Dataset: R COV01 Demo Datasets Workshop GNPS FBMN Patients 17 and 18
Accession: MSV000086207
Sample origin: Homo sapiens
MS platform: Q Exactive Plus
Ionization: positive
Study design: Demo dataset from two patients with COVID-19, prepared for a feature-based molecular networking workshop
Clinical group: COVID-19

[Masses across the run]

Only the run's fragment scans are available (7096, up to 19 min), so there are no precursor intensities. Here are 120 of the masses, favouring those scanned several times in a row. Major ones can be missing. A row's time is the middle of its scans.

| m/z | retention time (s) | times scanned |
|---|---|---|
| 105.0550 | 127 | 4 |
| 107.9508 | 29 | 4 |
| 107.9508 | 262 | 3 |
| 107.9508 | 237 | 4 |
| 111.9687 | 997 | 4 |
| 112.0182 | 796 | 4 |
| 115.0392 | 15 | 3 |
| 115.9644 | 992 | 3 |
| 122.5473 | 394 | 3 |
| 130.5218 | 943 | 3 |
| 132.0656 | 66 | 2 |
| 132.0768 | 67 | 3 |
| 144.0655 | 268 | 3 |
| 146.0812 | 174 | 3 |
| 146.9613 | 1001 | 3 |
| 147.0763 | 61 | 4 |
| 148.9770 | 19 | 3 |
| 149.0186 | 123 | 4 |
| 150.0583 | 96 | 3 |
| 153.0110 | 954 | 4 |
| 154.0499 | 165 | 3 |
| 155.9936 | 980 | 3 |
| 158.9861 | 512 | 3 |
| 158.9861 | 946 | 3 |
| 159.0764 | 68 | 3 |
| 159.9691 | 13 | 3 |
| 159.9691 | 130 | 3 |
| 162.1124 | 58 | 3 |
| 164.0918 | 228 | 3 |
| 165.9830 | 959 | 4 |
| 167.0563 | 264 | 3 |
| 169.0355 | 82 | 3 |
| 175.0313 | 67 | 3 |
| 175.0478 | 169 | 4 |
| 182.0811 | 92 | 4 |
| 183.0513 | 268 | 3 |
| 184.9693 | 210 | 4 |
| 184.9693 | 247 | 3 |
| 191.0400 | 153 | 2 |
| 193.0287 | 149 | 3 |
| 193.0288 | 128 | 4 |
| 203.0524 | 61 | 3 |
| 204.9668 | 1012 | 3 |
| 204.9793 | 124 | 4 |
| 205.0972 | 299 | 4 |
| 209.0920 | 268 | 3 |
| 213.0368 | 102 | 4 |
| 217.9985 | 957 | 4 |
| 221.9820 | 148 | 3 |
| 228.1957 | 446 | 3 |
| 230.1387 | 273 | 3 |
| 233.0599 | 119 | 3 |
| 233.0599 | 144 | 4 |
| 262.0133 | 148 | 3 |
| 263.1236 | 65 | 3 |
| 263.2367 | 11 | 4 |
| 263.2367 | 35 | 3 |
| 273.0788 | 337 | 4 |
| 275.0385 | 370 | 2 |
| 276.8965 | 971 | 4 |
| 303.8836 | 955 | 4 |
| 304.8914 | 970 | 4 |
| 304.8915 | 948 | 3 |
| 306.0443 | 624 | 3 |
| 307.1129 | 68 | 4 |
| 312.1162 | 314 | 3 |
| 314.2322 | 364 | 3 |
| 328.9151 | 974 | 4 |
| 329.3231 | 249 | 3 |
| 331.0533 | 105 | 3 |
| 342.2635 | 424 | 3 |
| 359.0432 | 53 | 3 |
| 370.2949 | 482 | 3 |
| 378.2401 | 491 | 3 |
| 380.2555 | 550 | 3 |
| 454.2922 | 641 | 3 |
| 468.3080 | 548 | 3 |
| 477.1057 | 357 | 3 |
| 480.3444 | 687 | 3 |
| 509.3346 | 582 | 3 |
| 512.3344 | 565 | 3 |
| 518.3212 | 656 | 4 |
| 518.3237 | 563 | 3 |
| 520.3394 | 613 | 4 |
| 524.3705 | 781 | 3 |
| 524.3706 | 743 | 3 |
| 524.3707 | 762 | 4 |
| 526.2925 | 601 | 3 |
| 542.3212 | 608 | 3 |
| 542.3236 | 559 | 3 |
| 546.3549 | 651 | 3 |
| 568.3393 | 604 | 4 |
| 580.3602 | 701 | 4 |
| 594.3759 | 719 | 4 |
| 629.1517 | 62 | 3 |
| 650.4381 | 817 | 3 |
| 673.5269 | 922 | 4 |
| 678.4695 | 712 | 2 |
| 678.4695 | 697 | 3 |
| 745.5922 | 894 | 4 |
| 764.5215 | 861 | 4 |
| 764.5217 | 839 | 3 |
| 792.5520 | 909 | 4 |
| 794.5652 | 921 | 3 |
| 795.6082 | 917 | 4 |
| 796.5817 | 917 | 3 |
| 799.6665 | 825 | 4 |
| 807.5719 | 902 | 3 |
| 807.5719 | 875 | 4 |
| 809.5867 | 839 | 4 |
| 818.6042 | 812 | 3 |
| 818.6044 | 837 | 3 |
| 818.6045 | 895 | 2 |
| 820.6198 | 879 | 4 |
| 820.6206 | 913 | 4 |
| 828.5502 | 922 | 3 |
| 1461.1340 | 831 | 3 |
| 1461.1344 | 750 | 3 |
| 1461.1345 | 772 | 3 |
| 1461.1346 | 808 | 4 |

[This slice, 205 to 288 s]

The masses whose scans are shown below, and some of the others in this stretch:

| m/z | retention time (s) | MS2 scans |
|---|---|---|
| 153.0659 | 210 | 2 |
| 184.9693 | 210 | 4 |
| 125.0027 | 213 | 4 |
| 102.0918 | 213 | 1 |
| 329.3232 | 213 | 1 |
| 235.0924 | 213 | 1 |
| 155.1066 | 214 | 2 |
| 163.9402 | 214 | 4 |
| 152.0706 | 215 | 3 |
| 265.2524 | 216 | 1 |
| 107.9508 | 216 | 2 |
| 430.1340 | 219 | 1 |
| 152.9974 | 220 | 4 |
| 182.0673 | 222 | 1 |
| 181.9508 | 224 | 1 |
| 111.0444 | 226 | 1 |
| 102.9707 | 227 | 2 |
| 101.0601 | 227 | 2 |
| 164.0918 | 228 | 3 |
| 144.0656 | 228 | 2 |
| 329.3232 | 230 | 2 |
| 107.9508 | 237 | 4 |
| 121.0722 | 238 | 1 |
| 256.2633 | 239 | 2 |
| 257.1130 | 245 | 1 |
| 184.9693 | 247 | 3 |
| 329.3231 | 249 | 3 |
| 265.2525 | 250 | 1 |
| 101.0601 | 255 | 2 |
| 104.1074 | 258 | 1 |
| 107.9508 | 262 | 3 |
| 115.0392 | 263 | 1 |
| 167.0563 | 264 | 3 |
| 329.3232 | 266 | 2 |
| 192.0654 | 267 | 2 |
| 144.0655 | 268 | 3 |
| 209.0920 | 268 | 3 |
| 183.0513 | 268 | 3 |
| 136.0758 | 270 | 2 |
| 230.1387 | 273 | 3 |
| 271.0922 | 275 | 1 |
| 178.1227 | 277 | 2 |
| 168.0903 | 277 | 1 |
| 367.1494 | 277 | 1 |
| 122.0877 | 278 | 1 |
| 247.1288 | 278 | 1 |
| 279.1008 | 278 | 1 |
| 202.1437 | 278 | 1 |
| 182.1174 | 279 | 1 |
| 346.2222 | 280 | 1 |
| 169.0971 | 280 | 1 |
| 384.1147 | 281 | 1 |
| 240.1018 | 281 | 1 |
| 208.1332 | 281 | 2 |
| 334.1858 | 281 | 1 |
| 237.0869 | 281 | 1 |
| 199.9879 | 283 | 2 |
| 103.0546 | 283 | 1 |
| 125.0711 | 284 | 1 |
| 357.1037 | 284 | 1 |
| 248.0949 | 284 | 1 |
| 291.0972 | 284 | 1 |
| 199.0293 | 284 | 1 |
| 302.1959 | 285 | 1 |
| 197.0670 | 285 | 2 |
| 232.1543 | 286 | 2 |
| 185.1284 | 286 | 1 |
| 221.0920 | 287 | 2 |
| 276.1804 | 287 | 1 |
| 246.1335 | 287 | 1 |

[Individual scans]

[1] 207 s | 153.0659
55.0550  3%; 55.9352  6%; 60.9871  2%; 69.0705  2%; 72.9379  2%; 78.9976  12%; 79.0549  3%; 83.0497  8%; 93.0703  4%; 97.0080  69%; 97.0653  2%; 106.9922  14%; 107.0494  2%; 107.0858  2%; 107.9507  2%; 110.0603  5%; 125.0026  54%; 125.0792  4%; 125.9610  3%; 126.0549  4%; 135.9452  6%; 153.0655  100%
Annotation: Composition C7H9N2O2+; not identified further. Much of the strong signal is not assigned to this ion.

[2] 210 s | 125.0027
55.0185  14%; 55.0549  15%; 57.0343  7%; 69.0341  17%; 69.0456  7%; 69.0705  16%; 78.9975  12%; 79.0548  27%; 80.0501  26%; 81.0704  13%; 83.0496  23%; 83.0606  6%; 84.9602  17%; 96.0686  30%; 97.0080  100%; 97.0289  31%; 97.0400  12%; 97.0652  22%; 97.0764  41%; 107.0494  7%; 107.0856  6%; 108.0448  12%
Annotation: Precursor loses CO to 97.0080, CH2O2 to 78.9975. Formula: undetermined. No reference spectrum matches.

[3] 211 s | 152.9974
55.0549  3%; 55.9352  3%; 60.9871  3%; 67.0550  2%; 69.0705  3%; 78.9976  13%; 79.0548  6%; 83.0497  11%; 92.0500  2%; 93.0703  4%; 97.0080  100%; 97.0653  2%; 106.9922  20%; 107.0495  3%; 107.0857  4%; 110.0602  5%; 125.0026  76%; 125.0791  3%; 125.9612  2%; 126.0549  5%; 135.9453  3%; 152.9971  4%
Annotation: Reads as metal adduct ion.

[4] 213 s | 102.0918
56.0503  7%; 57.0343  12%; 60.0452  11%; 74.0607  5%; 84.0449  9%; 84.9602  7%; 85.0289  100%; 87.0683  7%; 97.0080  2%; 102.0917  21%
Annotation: Composition C5H12NO+; not identified further. Much of the strong signal is not assigned to this ion.

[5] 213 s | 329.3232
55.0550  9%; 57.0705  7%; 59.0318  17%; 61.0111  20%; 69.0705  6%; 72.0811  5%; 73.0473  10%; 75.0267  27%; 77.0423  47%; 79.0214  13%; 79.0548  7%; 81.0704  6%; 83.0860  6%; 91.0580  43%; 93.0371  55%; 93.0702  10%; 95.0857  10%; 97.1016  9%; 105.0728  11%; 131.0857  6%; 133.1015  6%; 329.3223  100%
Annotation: Low-mass fragments fit 97.1016 C7H13+, 95.0857 C7H11+, 93.0702 C7H9+, 83.0860 C6H11+, 81.0704 C6H9+, 79.0548 C6H7+, 72.0811 C4H10N+, 69.0705 C5H9+, 57.0705 C4H9+. Formula: undetermined. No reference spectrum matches.

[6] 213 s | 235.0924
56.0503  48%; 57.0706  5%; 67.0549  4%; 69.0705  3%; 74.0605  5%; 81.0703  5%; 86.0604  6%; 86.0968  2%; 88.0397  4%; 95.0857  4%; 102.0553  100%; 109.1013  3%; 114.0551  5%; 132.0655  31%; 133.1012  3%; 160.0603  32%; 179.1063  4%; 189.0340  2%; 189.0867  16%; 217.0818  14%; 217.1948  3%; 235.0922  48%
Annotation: [M+H]+ of C8H14N2O6; best candidate, uncertain: Ethylenediaminetriacetic acid, O=C(O)CNCCN(CC(=O)O)CC(=O)O. Class: Carboxylic acids and derivatives.
Possible structures for C8H14N2O6 [M+H]+ (probability):
- Ethylenediaminetriacetic acid, O=C(O)CNCCN(CC(=O)O)CC(=O)O: 0.60
- not listed: 0.40
Peak assignments:
- 56.0503: C3H6N+
- 57.0706: C4H9+
- 67.0549: C5H7+
- 74.0605: C3H8NO+
- 81.0703: C6H9+
- 86.0604: C4H8NO+
- 88.0397: C3H6NO2+
- 95.0857: C7H11+
- 102.0553: C4H8NO2+
- 114.0551: C5H8NO2+
- 132.0655: C5H10NO3+
- 160.0603: C6H10NO4+ (C2H5NO2 lost)
- 189.0867: C7H13N2O4+ (CH2O2 lost)
- 217.0818: C8H13N2O5+ (H2O lost)
- 235.0922: C8H15N2O6+ precursor

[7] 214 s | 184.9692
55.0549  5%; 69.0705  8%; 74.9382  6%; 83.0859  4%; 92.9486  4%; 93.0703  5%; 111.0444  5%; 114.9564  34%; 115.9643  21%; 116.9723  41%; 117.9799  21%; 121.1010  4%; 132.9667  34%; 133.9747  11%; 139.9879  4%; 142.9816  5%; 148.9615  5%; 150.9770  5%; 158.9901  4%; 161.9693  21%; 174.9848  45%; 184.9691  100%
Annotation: Reads as inorganic or metal-containing ion.

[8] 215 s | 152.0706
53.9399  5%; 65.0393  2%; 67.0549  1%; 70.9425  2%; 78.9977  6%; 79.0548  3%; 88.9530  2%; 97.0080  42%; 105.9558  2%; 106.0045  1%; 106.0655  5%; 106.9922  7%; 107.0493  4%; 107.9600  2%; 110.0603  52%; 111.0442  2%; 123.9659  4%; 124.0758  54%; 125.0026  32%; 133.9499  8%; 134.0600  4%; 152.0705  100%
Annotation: [M+H]+ of C8H9NO2; a weak lead is Acetaminophen, CC(=O)Nc1ccc(O)cc1 or something close to it.
Possible structures for C8H9NO2 [M+H]+ (probability):
- Acetaminophen, CC(=O)Nc1ccc(O)cc1: 0.43
- not listed: 0.57
Peak assignments:
- 79.0548: C6H7+ (C2H3NO2 lost)
- 106.0655: C7H8N+ (CH2O2 lost)
- 107.0493: C7H7O+ (CH3NO lost)
- 110.0603: C6H8NO+ (C2H2O lost)
- 124.0758: C7H10NO+ (CO lost)
- 134.0600: C8H8NO+ (H2O lost)
- 152.0705: C8H10NO2+ precursor

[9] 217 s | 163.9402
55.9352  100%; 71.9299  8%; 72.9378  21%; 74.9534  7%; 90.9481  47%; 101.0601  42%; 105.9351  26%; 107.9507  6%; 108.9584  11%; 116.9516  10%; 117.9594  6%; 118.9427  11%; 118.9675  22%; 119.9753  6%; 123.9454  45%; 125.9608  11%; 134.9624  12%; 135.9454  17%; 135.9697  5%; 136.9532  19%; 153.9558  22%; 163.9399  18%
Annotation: Reads as inorganic or metal-containing ion.

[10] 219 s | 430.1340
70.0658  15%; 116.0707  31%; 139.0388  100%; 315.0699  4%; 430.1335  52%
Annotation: Low-mass fragments fit 116.0707 C5H10NO2+, 70.0658 C4H8N+. Formula: undetermined. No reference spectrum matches.

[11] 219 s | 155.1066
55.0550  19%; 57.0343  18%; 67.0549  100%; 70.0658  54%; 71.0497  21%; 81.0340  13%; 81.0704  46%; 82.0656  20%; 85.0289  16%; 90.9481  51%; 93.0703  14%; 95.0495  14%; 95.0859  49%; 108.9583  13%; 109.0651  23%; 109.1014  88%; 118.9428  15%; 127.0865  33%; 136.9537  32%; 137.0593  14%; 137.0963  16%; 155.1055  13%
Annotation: Precursor loses H2O to 137.0963, CH2O2 to 109.1014, C2H6O to 109.0651, C2H4O2 to 95.0859. Low-mass fragments fit 137.0963 C9H13O+, 127.0865 C6H11N2O+, 109.1014 C8H13+, 109.0651 C7H9O+, 95.0859 C7H11+, 95.0495 C6H7O+, 93.0703 C7H9+, 85.0289 C4H5O2+, 82.0656 C5H8N+, 81.0704 C6H9+, 81.0340 C5H5O+, 71.0497 C4H7O+, 67.0549 C5H7+. Formula: undetermined. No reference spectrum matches.

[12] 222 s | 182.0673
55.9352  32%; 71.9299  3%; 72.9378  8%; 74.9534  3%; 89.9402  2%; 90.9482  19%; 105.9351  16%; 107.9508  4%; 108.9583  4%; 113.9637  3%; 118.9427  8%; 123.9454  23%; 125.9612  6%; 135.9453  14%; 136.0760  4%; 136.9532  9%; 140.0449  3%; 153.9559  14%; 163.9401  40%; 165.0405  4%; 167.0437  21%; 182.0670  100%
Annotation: Best ion formula, uncertain: C6H8N5O2+.

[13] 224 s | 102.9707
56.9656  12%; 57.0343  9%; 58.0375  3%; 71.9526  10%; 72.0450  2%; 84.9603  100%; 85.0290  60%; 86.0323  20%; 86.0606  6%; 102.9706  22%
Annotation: Precursor loses H2O to 84.9603, CH2O2 to 56.9656. Formula: undetermined. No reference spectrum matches.

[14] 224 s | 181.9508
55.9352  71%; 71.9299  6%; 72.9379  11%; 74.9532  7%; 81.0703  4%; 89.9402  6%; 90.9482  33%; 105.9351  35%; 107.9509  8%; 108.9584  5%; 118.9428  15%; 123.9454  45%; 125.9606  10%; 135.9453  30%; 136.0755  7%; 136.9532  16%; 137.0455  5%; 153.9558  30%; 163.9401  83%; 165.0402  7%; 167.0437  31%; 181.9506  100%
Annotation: Reads as inorganic or metal-containing ion.

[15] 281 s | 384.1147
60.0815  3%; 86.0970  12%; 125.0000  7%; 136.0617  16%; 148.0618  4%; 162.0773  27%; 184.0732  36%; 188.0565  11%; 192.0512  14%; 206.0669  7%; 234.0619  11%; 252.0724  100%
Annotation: Tentative: S-N6-succinyladenosine (C14H17N5O8, [M+H]+), O=C(O)CC(Nc1ncnc2c1ncn2C1OC(CO)C(O)C1O)C(=O)O, or a close isomer.
Peak assignments:
- 252.0724: C8H14NO8+

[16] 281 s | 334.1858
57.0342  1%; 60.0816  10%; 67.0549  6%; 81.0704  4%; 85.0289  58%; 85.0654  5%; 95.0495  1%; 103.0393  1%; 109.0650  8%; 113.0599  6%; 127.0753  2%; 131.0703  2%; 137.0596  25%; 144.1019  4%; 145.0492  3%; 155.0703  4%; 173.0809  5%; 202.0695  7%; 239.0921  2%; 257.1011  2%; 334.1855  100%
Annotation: A weak lead: CAR 8:1;O3, C15H27NO7, [M+H]+.
Peak assignments:
- 60.0816: C3H10N+
- 67.0549: C5H7+
- 81.0704: C6H9+
- 85.0289: C4H5O2+
- 85.0654: C5H9O+
- 109.0650: C7H9O+
- 113.0599: C6H9O2+
- 137.0596: C8H9O2+
- 144.1019: C7H14NO2+
- 145.0492: C6H9O4+
- 155.0703: C8H11O3+
- 173.0809: C8H13O4+
- 334.1855: C15H28NO7+ precursor

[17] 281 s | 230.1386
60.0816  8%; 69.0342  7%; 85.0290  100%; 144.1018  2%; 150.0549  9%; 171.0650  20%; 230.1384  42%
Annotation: [M+H]+ of CAR 4:1, C11H19NO4 (rule-based lipid annotation). The chain is known only by its carbons and double bonds.
Peak assignments:
- 60.0816: C3H10N+
- 69.0342: C4H5O+
- 85.0290: C4H5O2+
- 150.0549: C8H8NO2+
- 171.0650: C8H11O4+ (C3H9N lost)
- 230.1384: C11H20NO4+ precursor

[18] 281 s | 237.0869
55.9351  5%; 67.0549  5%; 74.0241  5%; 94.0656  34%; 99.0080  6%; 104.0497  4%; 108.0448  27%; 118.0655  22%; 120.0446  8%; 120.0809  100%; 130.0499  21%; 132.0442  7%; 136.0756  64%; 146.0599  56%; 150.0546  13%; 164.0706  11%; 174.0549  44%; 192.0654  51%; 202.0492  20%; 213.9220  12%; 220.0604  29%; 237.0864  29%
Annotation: Likely Formylkynurenine, NC(CC(=O)c1ccccc1NC=O)C(=O)O (C11H12N2O4, [M+H]+). Class: Organooxygen compounds.
Possible structures for C11H12N2O4 [M+H]+ (probability):
- Formylkynurenine, NC(CC(=O)c1ccccc1NC=O)C(=O)O: 0.89
- not listed: 0.11
Peak assignments:
- 67.0549: C5H7+
- 74.0241: C2H4NO2+
- 94.0656: C6H8N+
- 99.0080: C4H3O3+
- 104.0497: C7H6N+
- 108.0448: C6H6NO+
- 118.0655: C8H8N+
- 120.0446: C7H6NO+ from *c1ccccc1NC=O
- 120.0809: C8H10N+
- 130.0499: C5H8NO3+
- 132.0442: C8H6NO+
- 136.0756: C8H10NO+
- 146.0599: C9H8NO+ (C2H5NO3 lost)
- 150.0546: C8H8NO2+ from *C(=O)c1ccccc1NC=O
- 164.0706: C9H10NO2+ from *CC(=O)c1ccccc1NC=O
- 174.0549: C10H8NO2+ (CH5NO2 lost)
- 192.0654: C10H10NO3+ (CH3NO lost)
- 220.0604: C11H10NO4+ (NH3 lost)
- 237.0864: C11H13N2O4+ precursor

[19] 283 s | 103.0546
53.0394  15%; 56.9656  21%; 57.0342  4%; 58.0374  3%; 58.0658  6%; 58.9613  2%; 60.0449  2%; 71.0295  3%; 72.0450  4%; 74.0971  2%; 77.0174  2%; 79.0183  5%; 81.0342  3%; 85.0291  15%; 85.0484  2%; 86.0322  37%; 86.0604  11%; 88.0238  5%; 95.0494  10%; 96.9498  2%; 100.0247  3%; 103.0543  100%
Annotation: Formula: undetermined. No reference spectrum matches.

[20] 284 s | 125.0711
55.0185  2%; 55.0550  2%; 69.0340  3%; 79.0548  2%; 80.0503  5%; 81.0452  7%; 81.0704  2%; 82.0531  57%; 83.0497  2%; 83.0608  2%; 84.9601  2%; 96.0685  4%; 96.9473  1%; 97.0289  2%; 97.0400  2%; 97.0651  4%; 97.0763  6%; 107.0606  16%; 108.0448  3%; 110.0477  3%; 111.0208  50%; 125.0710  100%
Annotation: Composition C6H9N2O+; not identified further.
Possible structures for C6H8N2O [M+H]+ (probability):
- 1-(1H-imidazol-5-yl)propan-2-one, CC(=O)Cc1cnc[nH]1: 0.06
- 3-(1H-imidazol-5-yl)propanal, O=CCCc1cnc[nH]1: 0.05
- 2-(1H-pyrrol-2-ylamino)acetaldehyde, O=CCNc1ccc[nH]1: 0.03
- not listed: 0.86
Peak assignments:
- 69.0340: C4H5O+ (C2H4N2 lost)
- 80.0503: C5H6N+ (CH3NO lost)
- 81.0452: C4H5N2+ (C2H4O lost)
- 97.0763: C5H9N2+ (CO lost)
- 107.0606: C6H7N2+ (H2O lost)
- 108.0448: C6H6NO+ (NH3 lost)
- 125.0710: C6H9N2O+ precursor

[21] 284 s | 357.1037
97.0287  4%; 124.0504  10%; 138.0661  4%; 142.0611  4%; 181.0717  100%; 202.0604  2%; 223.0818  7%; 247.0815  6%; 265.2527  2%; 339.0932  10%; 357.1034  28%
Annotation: Precursor loses C6H8O6 to 181.0717. Tentative formulas, best first: C13H17N4O8+, score 0.80. The first would be C13H16N4O8 as [M+H]+. Under C13H17N4O8+: fragment formulas: 247.0815 C10H15O7+, 138.0661 C6H8N3O+, 124.0504 C5H6N3O+. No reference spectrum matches.

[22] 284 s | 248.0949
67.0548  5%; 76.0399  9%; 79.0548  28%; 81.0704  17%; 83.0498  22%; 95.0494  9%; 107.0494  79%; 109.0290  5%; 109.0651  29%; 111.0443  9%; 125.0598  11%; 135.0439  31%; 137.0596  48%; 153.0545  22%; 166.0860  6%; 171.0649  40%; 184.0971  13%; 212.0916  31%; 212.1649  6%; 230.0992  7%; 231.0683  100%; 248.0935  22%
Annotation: Precursor loses NH3 to 231.0683. Tentative formulas, best first: C10H18NO4S+, score 0.79. The first would be C10H17NO4S as [M+H]+. Under C10H18NO4S+: peaks explained: 231.0683 C10H15O4S+, 212.0916 C10H14NO4+, 184.0971 C9H14NO3+, 171.0649 C8H11O4+, 166.0860 C9H12NO2+, 153.0545 C8H9O3+, 137.0596 C8H9O2+, 135.0439 C8H7O2+, 125.0598 C7H9O2+, 111.0443 C6H7O2+, 109.0651 C7H9O+, 109.0290 C6H5O2+, 107.0494 C7H7O+, 95.0494 C6H7O+, 83.0498 C5H7O+, 81.0704 C6H9+, 79.0548 C6H7+, 76.0399 C2H6NO2+, 67.0548 C5H7+. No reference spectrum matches.

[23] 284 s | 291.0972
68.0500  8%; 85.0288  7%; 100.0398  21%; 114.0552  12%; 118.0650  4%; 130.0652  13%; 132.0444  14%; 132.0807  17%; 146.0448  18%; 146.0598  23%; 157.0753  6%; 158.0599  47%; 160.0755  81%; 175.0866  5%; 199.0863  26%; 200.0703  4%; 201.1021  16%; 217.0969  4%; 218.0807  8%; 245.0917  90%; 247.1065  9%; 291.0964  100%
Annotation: Precursor loses CH2O2 to 245.0917. Low-mass fragments fit 132.0807 C9H10N+, 132.0444 C8H6NO+, 130.0652 C9H8N+, 114.0552 C5H8NO2+, 100.0398 C4H6NO2+, 85.0288 C4H5O2+, 68.0500 C4H6N+. Formula: undetermined. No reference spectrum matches.

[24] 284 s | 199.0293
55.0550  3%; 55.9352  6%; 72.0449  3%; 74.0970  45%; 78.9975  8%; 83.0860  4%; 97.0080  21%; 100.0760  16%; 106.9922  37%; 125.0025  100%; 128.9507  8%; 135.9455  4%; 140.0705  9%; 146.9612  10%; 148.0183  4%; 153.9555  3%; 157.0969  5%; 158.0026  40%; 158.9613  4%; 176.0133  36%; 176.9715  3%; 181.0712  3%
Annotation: Formula: undetermined. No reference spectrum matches.

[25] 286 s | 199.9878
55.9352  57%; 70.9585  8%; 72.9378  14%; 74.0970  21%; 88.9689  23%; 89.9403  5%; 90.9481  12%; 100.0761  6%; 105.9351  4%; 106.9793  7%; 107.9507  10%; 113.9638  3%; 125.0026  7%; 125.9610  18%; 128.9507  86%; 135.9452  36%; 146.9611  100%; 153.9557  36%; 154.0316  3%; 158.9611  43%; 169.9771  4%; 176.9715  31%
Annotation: Reads as inorganic or metal-containing ion.

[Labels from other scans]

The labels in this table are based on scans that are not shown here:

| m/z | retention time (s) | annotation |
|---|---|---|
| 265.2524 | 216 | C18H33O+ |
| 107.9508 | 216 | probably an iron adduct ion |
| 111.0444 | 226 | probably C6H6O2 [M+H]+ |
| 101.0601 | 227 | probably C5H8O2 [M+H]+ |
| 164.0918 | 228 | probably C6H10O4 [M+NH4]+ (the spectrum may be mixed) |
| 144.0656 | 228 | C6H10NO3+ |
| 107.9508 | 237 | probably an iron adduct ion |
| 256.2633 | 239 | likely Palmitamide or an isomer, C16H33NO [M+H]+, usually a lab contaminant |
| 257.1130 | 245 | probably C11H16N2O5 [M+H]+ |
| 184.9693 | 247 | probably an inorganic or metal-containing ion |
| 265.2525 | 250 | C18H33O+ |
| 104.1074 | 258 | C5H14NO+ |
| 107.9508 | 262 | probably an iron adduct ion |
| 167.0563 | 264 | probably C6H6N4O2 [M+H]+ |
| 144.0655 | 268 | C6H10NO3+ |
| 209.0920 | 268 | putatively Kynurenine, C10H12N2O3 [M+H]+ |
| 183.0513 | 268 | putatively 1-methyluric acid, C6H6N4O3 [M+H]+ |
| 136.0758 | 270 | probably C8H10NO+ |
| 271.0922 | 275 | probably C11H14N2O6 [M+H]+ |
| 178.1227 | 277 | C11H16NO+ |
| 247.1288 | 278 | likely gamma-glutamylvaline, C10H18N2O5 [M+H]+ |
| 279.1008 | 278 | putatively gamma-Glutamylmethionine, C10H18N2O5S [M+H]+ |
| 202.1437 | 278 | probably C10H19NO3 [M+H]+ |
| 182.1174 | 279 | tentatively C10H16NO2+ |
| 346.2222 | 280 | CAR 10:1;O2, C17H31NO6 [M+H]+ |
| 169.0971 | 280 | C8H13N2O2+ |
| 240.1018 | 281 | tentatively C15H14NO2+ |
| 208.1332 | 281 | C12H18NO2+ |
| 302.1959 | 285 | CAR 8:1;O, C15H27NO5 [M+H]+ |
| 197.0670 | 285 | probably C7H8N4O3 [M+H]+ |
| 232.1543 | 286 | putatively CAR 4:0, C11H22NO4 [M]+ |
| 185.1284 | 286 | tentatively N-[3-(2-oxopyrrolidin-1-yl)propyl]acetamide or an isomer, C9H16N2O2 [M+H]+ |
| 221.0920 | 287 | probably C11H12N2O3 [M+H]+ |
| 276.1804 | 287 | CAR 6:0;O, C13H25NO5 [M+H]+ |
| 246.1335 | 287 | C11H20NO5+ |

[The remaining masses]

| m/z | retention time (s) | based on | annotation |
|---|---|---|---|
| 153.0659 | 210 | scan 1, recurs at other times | probably C7H9N2O2+ (the spectrum may be mixed) (perhaps background, or a peak's tail) |
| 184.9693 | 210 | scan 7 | probably an inorganic or metal-containing ion |
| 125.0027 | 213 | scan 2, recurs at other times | not assigned (perhaps background, or a peak's tail) |
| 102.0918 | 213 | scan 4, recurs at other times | probably C5H12NO+ (the spectrum may be mixed) (perhaps background, or a peak's tail) |
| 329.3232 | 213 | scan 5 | not assigned |
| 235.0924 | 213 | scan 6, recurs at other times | tentatively Ethylenediaminetriacetic acid, C8H14N2O6 [M+H]+ (perhaps background, or a peak's tail) |
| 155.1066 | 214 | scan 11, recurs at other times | not assigned (perhaps background, or a peak's tail) |
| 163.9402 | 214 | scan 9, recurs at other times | probably an inorganic or metal-containing ion (perhaps background, or a peak's tail) |
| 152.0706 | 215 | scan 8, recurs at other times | tentatively Acetaminophen or an isomer, C8H9NO2 [M+H]+ (perhaps background, or a peak's tail) |
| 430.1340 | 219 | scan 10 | not assigned |
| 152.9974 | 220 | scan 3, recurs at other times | probably a metal adduct ion (perhaps background, or a peak's tail) |
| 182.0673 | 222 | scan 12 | tentatively C6H8N5O2+ |
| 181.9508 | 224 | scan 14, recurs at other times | probably an inorganic or metal-containing ion (perhaps background, or a peak's tail) |
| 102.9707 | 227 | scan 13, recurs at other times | not assigned (perhaps background, or a peak's tail) |
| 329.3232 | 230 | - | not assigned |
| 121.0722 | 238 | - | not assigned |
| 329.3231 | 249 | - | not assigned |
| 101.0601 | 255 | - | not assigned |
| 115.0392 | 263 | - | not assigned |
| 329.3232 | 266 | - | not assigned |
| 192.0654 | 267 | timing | probably [M+H-NH3]+ of the molecule that gives 209.0920 (putatively Kynurenine) |
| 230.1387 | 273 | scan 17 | CAR 4:1, C11H19NO4 [M+H]+ |
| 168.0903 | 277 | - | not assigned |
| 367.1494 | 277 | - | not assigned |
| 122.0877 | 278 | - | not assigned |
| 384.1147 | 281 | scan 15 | tentatively S-N6-succinyladenosine or an isomer, C14H17N5O8 [M+H]+ |
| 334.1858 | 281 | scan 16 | tentatively CAR 8:1;O3, C15H27NO7 [M+H]+ |
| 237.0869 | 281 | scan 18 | likely Formylkynurenine, C11H12N2O4 [M+H]+ |
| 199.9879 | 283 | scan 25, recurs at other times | probably an inorganic or metal-containing ion (perhaps background, or a peak's tail) |
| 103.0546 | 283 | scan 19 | not assigned |
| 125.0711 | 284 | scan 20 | C6H9N2O+ |
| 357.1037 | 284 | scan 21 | not assigned |
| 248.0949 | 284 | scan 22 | not assigned |
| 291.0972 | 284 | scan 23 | not assigned |
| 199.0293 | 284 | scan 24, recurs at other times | not assigned (perhaps background, or a peak's tail) |

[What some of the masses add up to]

- At 268 s, 2 masses probably come from one molecule, putatively Kynurenine (C10H12N2O3): 209.0920 [M+H]+ and 192.0654 [M+H-NH3]+.